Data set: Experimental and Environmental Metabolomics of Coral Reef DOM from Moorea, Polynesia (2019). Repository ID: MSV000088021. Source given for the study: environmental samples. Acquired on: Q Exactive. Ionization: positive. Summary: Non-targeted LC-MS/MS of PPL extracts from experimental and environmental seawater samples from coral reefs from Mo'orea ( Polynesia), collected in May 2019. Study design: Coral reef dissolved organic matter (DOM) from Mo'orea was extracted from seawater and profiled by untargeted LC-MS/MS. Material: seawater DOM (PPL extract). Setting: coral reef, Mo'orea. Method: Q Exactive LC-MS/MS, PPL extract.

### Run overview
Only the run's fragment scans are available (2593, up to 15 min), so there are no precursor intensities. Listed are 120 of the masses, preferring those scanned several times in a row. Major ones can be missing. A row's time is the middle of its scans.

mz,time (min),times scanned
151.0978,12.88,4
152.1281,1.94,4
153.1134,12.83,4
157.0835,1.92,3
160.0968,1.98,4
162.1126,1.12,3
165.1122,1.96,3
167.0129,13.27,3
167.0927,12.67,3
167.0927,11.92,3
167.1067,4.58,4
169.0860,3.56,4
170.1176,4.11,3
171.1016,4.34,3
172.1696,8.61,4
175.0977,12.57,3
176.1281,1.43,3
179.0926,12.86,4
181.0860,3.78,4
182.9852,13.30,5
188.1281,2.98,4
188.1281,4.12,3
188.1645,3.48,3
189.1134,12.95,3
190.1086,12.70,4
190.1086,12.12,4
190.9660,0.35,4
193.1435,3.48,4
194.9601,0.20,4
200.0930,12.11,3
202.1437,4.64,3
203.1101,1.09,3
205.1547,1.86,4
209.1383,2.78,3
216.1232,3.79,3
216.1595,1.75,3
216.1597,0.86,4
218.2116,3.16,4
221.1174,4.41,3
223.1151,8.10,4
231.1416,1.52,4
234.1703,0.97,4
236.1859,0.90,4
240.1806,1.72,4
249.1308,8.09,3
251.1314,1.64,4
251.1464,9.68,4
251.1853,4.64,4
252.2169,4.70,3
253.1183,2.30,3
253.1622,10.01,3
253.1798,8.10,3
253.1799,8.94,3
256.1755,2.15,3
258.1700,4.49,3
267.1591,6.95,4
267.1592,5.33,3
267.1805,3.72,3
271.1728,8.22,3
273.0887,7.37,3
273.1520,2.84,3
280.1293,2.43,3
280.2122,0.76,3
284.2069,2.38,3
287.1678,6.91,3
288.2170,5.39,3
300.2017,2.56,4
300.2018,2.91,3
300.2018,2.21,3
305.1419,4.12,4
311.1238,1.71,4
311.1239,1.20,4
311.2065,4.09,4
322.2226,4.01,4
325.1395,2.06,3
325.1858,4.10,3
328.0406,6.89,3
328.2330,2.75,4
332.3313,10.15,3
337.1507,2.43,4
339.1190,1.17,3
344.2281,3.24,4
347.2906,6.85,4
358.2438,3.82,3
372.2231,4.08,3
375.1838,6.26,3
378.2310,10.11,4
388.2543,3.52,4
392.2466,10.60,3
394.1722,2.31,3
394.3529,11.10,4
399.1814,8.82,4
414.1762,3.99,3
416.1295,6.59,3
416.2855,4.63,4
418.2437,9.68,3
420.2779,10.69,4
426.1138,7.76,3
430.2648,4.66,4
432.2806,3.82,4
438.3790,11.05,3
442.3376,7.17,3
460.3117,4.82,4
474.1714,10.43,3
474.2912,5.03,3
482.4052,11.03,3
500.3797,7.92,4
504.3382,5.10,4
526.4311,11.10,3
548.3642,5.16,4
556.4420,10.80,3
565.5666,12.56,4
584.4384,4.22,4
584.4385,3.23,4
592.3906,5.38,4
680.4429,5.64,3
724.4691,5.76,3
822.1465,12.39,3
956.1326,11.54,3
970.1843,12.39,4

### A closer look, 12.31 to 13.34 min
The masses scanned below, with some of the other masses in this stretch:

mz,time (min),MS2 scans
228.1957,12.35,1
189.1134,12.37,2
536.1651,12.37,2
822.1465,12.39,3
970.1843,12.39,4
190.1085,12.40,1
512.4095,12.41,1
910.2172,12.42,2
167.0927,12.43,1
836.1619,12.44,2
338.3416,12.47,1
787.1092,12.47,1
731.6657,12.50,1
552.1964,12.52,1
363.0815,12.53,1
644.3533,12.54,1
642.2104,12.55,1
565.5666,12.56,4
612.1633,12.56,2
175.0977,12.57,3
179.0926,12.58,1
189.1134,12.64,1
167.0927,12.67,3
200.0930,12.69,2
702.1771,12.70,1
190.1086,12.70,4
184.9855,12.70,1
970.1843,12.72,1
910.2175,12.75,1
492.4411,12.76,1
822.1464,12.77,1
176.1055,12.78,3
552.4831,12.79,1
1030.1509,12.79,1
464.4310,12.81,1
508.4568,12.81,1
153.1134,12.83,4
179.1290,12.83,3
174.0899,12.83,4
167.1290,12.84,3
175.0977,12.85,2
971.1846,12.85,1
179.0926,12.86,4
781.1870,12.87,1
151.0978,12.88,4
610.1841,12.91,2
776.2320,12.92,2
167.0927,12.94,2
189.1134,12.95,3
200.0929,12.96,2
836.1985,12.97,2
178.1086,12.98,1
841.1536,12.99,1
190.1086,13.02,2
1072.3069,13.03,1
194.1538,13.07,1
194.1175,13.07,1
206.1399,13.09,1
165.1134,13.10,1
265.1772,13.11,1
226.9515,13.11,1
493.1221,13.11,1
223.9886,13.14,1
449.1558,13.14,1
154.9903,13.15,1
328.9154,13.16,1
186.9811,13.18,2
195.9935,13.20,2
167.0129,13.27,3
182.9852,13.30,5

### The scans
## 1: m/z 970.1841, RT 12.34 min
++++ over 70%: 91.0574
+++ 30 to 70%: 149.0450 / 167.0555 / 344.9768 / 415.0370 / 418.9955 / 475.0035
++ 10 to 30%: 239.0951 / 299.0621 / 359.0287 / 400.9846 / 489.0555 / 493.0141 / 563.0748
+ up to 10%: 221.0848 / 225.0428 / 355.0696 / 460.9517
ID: Reads as siloxane background ion.

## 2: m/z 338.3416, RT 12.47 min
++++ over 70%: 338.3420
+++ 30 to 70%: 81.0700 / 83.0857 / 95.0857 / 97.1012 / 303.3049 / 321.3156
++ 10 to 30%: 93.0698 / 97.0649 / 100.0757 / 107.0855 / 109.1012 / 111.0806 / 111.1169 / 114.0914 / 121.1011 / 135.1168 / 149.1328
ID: Likely formula C22H43NO ([M+H]+, ion C22H44NO+). Likely class: Fatty Acyls.
Peak assignments:
  338.3420 = C22H44NO+ (precursor)
  321.3156 = C22H41O+ loss of NH3
  303.3049 = C22H39+ loss of H2O + NH3
  149.1328 = C11H17+
  135.1168 = C10H15+
  121.1011 = C9H13+
  114.0914 = C6H12NO+
  111.1169 = C8H15+
  111.0806 = C7H11O+
  109.1012 = C8H13+
  107.0855 = C8H11+
  100.0757 = C5H10NO+
  97.1012 = C7H13+
  97.0649 = C6H9O+
  95.0857 = C7H11+
  93.0698 = C7H9+
  83.0857 = C6H11+
  81.0700 = C6H9+

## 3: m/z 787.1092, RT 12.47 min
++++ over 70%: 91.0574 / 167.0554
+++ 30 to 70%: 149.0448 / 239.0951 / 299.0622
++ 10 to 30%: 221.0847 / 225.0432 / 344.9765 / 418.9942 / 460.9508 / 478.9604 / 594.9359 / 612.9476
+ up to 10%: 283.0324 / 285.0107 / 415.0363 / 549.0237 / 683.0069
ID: Reads as siloxane background ion.

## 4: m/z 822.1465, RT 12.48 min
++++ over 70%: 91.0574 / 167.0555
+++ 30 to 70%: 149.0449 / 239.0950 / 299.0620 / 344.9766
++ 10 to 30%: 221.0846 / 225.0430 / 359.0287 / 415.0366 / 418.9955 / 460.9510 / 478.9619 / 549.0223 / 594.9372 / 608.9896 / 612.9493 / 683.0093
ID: Reads as siloxane background ion. A better scan would help confirm this.

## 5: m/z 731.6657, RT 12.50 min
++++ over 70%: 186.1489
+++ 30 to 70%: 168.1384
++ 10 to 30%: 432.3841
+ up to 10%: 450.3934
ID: Tentative formulas, best first: C46H87N2O4+ 0.68. The first would be C46H86N2O4 as [M+H]+. Under C46H87N2O4+: assigned product ions: 432.3841 C28H50NO2+, 186.1489 C10H20NO2+, 168.1384 C10H18NO+. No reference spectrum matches.

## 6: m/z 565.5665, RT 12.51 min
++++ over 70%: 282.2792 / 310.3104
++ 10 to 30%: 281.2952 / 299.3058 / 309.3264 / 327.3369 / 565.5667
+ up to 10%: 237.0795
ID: [M+H]+ of C36H72N2O2; probably N-[2-(hexadecanoylamino)ethyl]octadecanamide, CCCCCCCCCCCCCCCCCC(=O)NCCNC(=O)CCCCCCCCCCCCCCC or a near isomer. Likely class: Fatty Acyls.
Peak assignments:
  565.5667 = C36H73N2O2+ (precursor)
  327.3369 = C20H43N2O+
  310.3104 = C20H40NO+
  309.3264 = C20H41N2+
  299.3058 = C18H39N2O+
  282.2792 = C18H36NO+
  281.2952 = C18H37N2+

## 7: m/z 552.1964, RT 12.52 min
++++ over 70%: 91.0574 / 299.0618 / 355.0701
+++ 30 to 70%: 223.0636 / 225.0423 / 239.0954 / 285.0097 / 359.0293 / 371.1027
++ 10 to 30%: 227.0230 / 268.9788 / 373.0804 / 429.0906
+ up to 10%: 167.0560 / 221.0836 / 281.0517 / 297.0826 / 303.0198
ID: Reads as siloxane background ion.

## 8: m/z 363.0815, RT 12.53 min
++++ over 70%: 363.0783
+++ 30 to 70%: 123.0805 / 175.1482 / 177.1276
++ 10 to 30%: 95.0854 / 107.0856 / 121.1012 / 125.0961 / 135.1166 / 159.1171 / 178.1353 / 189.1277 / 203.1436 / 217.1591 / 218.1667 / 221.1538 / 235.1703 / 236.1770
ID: Small ions: 159.1171 C12H15+, 135.1166 C10H15+, 125.0961 C8H13O+, 123.0805 C8H11O+, 121.1012 C9H13+, 107.0856 C8H11+, 95.0854 C7H11+. Tentative formulas, best first: C16H20BrN4O+ 0.17. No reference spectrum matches.

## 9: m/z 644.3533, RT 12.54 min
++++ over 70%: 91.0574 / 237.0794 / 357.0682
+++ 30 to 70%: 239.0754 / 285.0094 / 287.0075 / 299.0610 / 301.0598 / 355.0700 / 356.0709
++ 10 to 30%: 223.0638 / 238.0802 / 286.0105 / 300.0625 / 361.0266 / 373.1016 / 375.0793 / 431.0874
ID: Formula: undetermined. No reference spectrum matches.

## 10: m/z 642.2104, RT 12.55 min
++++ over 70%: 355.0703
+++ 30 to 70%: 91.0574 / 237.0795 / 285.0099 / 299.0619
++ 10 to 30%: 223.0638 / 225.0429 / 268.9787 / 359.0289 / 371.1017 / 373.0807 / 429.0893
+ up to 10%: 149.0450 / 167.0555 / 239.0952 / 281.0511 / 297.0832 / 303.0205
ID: Reads as siloxane background ion.

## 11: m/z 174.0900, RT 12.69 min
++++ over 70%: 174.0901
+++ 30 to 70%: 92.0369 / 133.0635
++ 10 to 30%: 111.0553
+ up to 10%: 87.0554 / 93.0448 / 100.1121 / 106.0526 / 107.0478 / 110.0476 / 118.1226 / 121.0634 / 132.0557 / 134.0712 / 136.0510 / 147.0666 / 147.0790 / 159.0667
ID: Losses from the precursor: HCN to 147.0790. Small ions: 134.0712 C7H8N3+, 132.0557 C7H6N3+, 100.1121 C6H14N+. Formula: undetermined. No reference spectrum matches.

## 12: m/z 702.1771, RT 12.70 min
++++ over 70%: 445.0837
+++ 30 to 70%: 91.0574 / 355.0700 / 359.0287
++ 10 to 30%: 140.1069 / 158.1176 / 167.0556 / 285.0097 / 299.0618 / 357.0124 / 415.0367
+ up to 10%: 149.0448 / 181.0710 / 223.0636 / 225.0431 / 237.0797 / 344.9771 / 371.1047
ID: Reads as siloxane background ion.

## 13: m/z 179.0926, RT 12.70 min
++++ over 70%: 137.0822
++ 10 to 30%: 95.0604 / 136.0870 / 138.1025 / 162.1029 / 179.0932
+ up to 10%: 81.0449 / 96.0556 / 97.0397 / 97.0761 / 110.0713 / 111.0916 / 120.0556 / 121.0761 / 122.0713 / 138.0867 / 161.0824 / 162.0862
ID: Likely formula C8H10N4O ([M+H]+, ion C8H11N4O+).
Peak assignments:
  179.0932 = C8H11N4O+ (precursor)
  161.0824 = C8H9N4+ loss of H2O
  137.0822 = C6H9N4+ loss of C2H2O
  136.0870 = C7H10N3+ loss of HNCO
  122.0713 = C6H8N3+ loss of C2H3NO
  121.0761 = C7H9N2+ loss of CH2N2O
  120.0556 = C6H6N3+ loss of C2H5NO
  111.0916 = C6H11N2+ loss of C2N2O
  110.0713 = C5H8N3+ loss of C3H3NO
  97.0761 = C5H9N2+ loss of C3H2N2O
  97.0397 = C4H5N2O+ loss of C4H6N2
  96.0556 = C4H6N3+ loss of C4H5NO
  95.0604 = C5H7N2+ loss of C3H4N2O
  81.0449 = C4H5N2+ loss of C4H6N2O

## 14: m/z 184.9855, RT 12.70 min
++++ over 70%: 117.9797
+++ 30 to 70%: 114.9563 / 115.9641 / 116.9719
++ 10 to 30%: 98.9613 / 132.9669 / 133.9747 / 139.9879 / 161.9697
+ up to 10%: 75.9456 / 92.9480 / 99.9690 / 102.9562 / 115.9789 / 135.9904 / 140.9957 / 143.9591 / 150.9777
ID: Reads as inorganic or metal-containing ion.

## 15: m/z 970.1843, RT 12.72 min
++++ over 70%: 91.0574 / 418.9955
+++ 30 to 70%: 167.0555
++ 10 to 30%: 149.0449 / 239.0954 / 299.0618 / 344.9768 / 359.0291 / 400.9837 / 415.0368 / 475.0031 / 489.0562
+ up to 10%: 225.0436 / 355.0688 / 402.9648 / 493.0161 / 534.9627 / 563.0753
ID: Reads as siloxane background ion.

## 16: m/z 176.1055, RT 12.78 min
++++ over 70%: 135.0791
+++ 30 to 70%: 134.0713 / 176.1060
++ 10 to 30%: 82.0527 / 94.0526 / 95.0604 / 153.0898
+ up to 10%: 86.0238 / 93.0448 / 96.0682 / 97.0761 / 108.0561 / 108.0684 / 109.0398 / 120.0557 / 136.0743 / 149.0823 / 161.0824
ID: Small ions: 161.0824 C8H9N4+, 134.0713 C7H8N3+. Formula: undetermined. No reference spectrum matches.

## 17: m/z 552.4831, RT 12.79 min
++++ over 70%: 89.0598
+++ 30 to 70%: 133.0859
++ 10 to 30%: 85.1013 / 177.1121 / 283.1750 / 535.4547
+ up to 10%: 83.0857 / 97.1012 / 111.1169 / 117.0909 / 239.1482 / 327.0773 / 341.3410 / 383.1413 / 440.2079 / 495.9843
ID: [M+NH4]+ of C30H62O7; probably CCCCCCCCCCCCCCCCCCOCCOCCOCCOCCOCCOCCO or a near isomer.
Peak assignments:
  283.1750 = C12H27O7+
  117.0909 = C6H13O2+
  97.1012 = C7H13+
  85.1013 = C6H13+
  83.0857 = C6H11+

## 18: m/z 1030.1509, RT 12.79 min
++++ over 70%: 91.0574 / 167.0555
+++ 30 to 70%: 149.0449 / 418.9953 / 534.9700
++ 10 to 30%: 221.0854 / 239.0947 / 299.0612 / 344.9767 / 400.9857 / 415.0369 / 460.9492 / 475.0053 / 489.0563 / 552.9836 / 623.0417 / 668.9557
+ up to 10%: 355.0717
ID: Reads as siloxane background ion.

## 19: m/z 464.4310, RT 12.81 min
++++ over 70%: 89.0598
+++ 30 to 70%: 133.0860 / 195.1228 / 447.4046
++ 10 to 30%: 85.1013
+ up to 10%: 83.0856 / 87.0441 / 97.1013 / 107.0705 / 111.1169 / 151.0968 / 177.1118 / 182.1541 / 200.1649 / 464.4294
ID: [M+NH4]+ of C26H54O5; a weak lead is 2-[2-[2-(2-octadecoxyethoxy)ethoxy]ethoxy]ethanol, CCCCCCCCCCCCCCCCCCOCCOCCOCCOCCO or something close to it. Likely class: Organooxygen compounds.
Peak assignments:
  464.4294 = C26H58NO5+ (precursor)
  447.4046 = C26H55O5+ loss of NH3
  195.1228 = C8H19O5+
  151.0968 = C6H15O4+
  107.0705 = C4H11O3+
  97.1013 = C7H13+
  85.1013 = C6H13+

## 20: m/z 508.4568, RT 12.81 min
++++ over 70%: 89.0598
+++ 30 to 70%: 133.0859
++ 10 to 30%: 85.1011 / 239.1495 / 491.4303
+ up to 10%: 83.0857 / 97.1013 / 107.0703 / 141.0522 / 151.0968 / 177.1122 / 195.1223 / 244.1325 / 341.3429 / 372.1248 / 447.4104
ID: [M+NH4]+ of C28H58O6; a weak lead is 2-[2-[2-[2-(2-octadecoxyethoxy)ethoxy]ethoxy]ethoxy]ethanol, CCCCCCCCCCCCCCCCCCOCCOCCOCCOCCOCCO or something close to it.
Peak assignments:
  491.4303 = C28H59O6+ loss of NH3
  239.1495 = C10H23O6+
  195.1223 = C8H19O5+
  151.0968 = C6H15O4+
  97.1013 = C7H13+
  85.1011 = C6H13+
  83.0857 = C6H11+

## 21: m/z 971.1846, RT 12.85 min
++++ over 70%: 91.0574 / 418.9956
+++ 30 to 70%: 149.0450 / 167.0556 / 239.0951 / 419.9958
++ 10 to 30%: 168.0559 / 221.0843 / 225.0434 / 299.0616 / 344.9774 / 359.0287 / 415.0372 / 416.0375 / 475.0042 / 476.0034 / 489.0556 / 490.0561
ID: Small ions: 168.0559 C10H6N3+, 149.0450 C5H9O5+. Formula: undetermined. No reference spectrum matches.

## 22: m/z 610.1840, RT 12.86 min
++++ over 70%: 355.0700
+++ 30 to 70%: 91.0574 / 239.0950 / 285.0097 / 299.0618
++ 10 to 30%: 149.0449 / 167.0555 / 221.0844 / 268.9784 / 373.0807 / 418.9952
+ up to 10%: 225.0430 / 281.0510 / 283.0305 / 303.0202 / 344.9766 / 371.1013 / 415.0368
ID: Reads as siloxane background ion.

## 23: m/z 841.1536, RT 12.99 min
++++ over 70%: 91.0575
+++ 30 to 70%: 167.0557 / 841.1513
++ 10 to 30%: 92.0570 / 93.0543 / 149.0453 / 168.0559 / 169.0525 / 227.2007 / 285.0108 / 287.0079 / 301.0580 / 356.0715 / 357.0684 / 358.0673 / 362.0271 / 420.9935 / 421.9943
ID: Small ions: 168.0559 C10H6N3+, 93.0543 C3H9O3+. Formula: undetermined. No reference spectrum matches.

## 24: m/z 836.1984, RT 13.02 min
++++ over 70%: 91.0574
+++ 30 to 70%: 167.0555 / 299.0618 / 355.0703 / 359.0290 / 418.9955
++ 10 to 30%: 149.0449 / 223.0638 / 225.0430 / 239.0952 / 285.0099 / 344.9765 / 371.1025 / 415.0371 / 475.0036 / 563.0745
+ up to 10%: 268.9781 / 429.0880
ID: Reads as siloxane background ion.

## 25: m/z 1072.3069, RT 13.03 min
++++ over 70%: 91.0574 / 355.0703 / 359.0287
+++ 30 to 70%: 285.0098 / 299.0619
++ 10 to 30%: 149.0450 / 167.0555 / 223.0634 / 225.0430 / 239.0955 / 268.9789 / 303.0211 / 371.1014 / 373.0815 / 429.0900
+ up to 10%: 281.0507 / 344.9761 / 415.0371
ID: Reads as siloxane background ion.

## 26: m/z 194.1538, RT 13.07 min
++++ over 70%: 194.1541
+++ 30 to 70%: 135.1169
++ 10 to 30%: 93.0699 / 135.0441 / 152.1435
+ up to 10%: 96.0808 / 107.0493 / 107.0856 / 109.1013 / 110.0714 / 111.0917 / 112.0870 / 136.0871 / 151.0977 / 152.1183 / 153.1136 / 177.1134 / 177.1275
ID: Likely formula C12H19NO ([M+H]+, ion C12H20NO+).
Peak assignments:
  194.1541 = C12H20NO+ (precursor)
  177.1275 = C12H17O+ loss of NH3
  152.1435 = C10H18N+ loss of C2H2O
  135.1169 = C10H15+ loss of C2H5NO
  109.1013 = C8H13+ loss of C4H7NO
  107.0856 = C8H11+ loss of C4H9NO
  107.0493 = C7H7O+ loss of C5H13N
  96.0808 = C6H10N+ loss of C6H10O
  93.0699 = C7H9+ loss of C5H11NO

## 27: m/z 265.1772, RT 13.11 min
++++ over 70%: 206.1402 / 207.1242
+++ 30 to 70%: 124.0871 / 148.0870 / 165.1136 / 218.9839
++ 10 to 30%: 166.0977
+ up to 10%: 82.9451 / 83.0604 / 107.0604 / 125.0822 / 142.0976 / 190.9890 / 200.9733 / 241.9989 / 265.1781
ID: Small ions: 166.0977 C8H12N3O+, 165.1136 C8H13N4+, 148.0870 C8H10N3+, 124.0871 C6H10N3+. Tentative formulas, best first: C12H21N6O+ 0.42. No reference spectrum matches.

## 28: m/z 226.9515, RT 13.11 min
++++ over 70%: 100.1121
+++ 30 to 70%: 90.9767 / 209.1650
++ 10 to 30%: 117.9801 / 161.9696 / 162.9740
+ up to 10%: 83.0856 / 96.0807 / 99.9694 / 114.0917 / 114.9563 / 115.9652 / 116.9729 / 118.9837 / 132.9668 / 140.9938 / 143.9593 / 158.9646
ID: Reads as salt cluster ion. A better scan would help confirm this.

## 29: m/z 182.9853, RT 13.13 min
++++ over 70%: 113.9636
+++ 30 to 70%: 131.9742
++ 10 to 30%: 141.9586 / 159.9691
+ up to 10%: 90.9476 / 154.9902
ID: Reads as inorganic or metal-containing ion.

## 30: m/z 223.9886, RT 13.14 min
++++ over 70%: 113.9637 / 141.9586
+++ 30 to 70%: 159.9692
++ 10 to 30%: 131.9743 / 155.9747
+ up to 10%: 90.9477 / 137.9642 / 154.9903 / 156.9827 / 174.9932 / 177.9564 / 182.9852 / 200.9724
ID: Reads as inorganic or metal-containing ion.

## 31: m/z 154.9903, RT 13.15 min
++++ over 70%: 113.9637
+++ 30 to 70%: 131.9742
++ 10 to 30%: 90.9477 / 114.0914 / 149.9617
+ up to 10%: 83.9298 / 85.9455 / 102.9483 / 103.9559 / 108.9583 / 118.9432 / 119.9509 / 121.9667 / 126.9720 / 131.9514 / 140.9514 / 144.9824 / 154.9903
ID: Reads as inorganic or metal-containing ion.

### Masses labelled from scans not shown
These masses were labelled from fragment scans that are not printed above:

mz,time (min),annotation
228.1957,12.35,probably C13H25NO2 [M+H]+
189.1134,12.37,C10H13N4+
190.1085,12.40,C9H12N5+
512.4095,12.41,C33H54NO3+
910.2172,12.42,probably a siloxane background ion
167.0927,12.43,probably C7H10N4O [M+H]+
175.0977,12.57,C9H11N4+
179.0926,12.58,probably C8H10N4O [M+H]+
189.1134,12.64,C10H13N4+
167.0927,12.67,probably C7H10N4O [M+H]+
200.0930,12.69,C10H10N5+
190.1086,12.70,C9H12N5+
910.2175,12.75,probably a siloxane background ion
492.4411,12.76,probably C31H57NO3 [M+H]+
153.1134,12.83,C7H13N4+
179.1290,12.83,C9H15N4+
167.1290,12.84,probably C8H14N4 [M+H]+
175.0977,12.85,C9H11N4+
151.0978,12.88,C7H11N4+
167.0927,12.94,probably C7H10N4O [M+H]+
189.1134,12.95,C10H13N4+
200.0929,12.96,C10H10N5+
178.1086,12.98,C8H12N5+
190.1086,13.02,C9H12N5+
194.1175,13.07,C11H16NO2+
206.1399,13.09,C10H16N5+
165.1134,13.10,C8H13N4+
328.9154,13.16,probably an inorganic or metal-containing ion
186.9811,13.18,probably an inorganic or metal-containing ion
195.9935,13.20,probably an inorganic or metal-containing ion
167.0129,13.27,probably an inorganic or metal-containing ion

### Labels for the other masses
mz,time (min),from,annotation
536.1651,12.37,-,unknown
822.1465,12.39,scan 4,probably a siloxane background ion
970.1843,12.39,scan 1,probably a siloxane background ion
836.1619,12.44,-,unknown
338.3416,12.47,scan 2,probably C22H43NO [M+H]+
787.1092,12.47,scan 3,probably a siloxane background ion
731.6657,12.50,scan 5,unknown
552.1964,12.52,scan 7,probably a siloxane background ion
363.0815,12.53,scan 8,unknown
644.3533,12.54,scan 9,unknown
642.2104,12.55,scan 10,probably a siloxane background ion
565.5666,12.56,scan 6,"likely N-[2-(hexadecanoylamino)ethyl]octadecanamide or an isomer, C36H72N2O2 [M+H]+, usually a lab contaminant"
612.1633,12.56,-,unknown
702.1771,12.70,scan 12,probably a siloxane background ion
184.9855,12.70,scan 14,probably an inorganic or metal-containing ion
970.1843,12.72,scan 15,probably a siloxane background ion
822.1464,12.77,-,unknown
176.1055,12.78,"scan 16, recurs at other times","unknown (perhaps background, or a peak's tail)"
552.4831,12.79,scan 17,"likely CCCCCCCCCCCCCCCCCCOCCOCCOCCOCCOCCOCCO or an isomer, C30H62O7 [M+NH4]+, usually a lab contaminant"
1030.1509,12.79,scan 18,probably a siloxane background ion
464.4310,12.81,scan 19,"tentatively 2-[2-[2-(2-octadecoxyethoxy)ethoxy]ethoxy]ethanol or an isomer, C26H54O5 [M+NH4]+, usually a lab contaminant"
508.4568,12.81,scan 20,"tentatively 2-[2-[2-[2-(2-octadecoxyethoxy)ethoxy]ethoxy]ethoxy]ethanol or an isomer, C28H58O6 [M+NH4]+, usually a lab contaminant"
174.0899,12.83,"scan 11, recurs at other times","unknown (perhaps background, or a peak's tail)"
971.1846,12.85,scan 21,unknown
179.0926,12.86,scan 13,probably C8H10N4O [M+H]+
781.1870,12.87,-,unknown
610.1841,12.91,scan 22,probably a siloxane background ion
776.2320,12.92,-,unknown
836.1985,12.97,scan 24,probably a siloxane background ion
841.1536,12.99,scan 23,unknown
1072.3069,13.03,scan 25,probably a siloxane background ion
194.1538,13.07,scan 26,probably C12H19NO [M+H]+
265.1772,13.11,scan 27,unknown
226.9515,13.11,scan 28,probably a salt cluster ion
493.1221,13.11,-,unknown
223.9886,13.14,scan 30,probably an inorganic or metal-containing ion
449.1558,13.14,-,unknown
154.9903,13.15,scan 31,probably an inorganic or metal-containing ion
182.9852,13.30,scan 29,probably an inorganic or metal-containing ion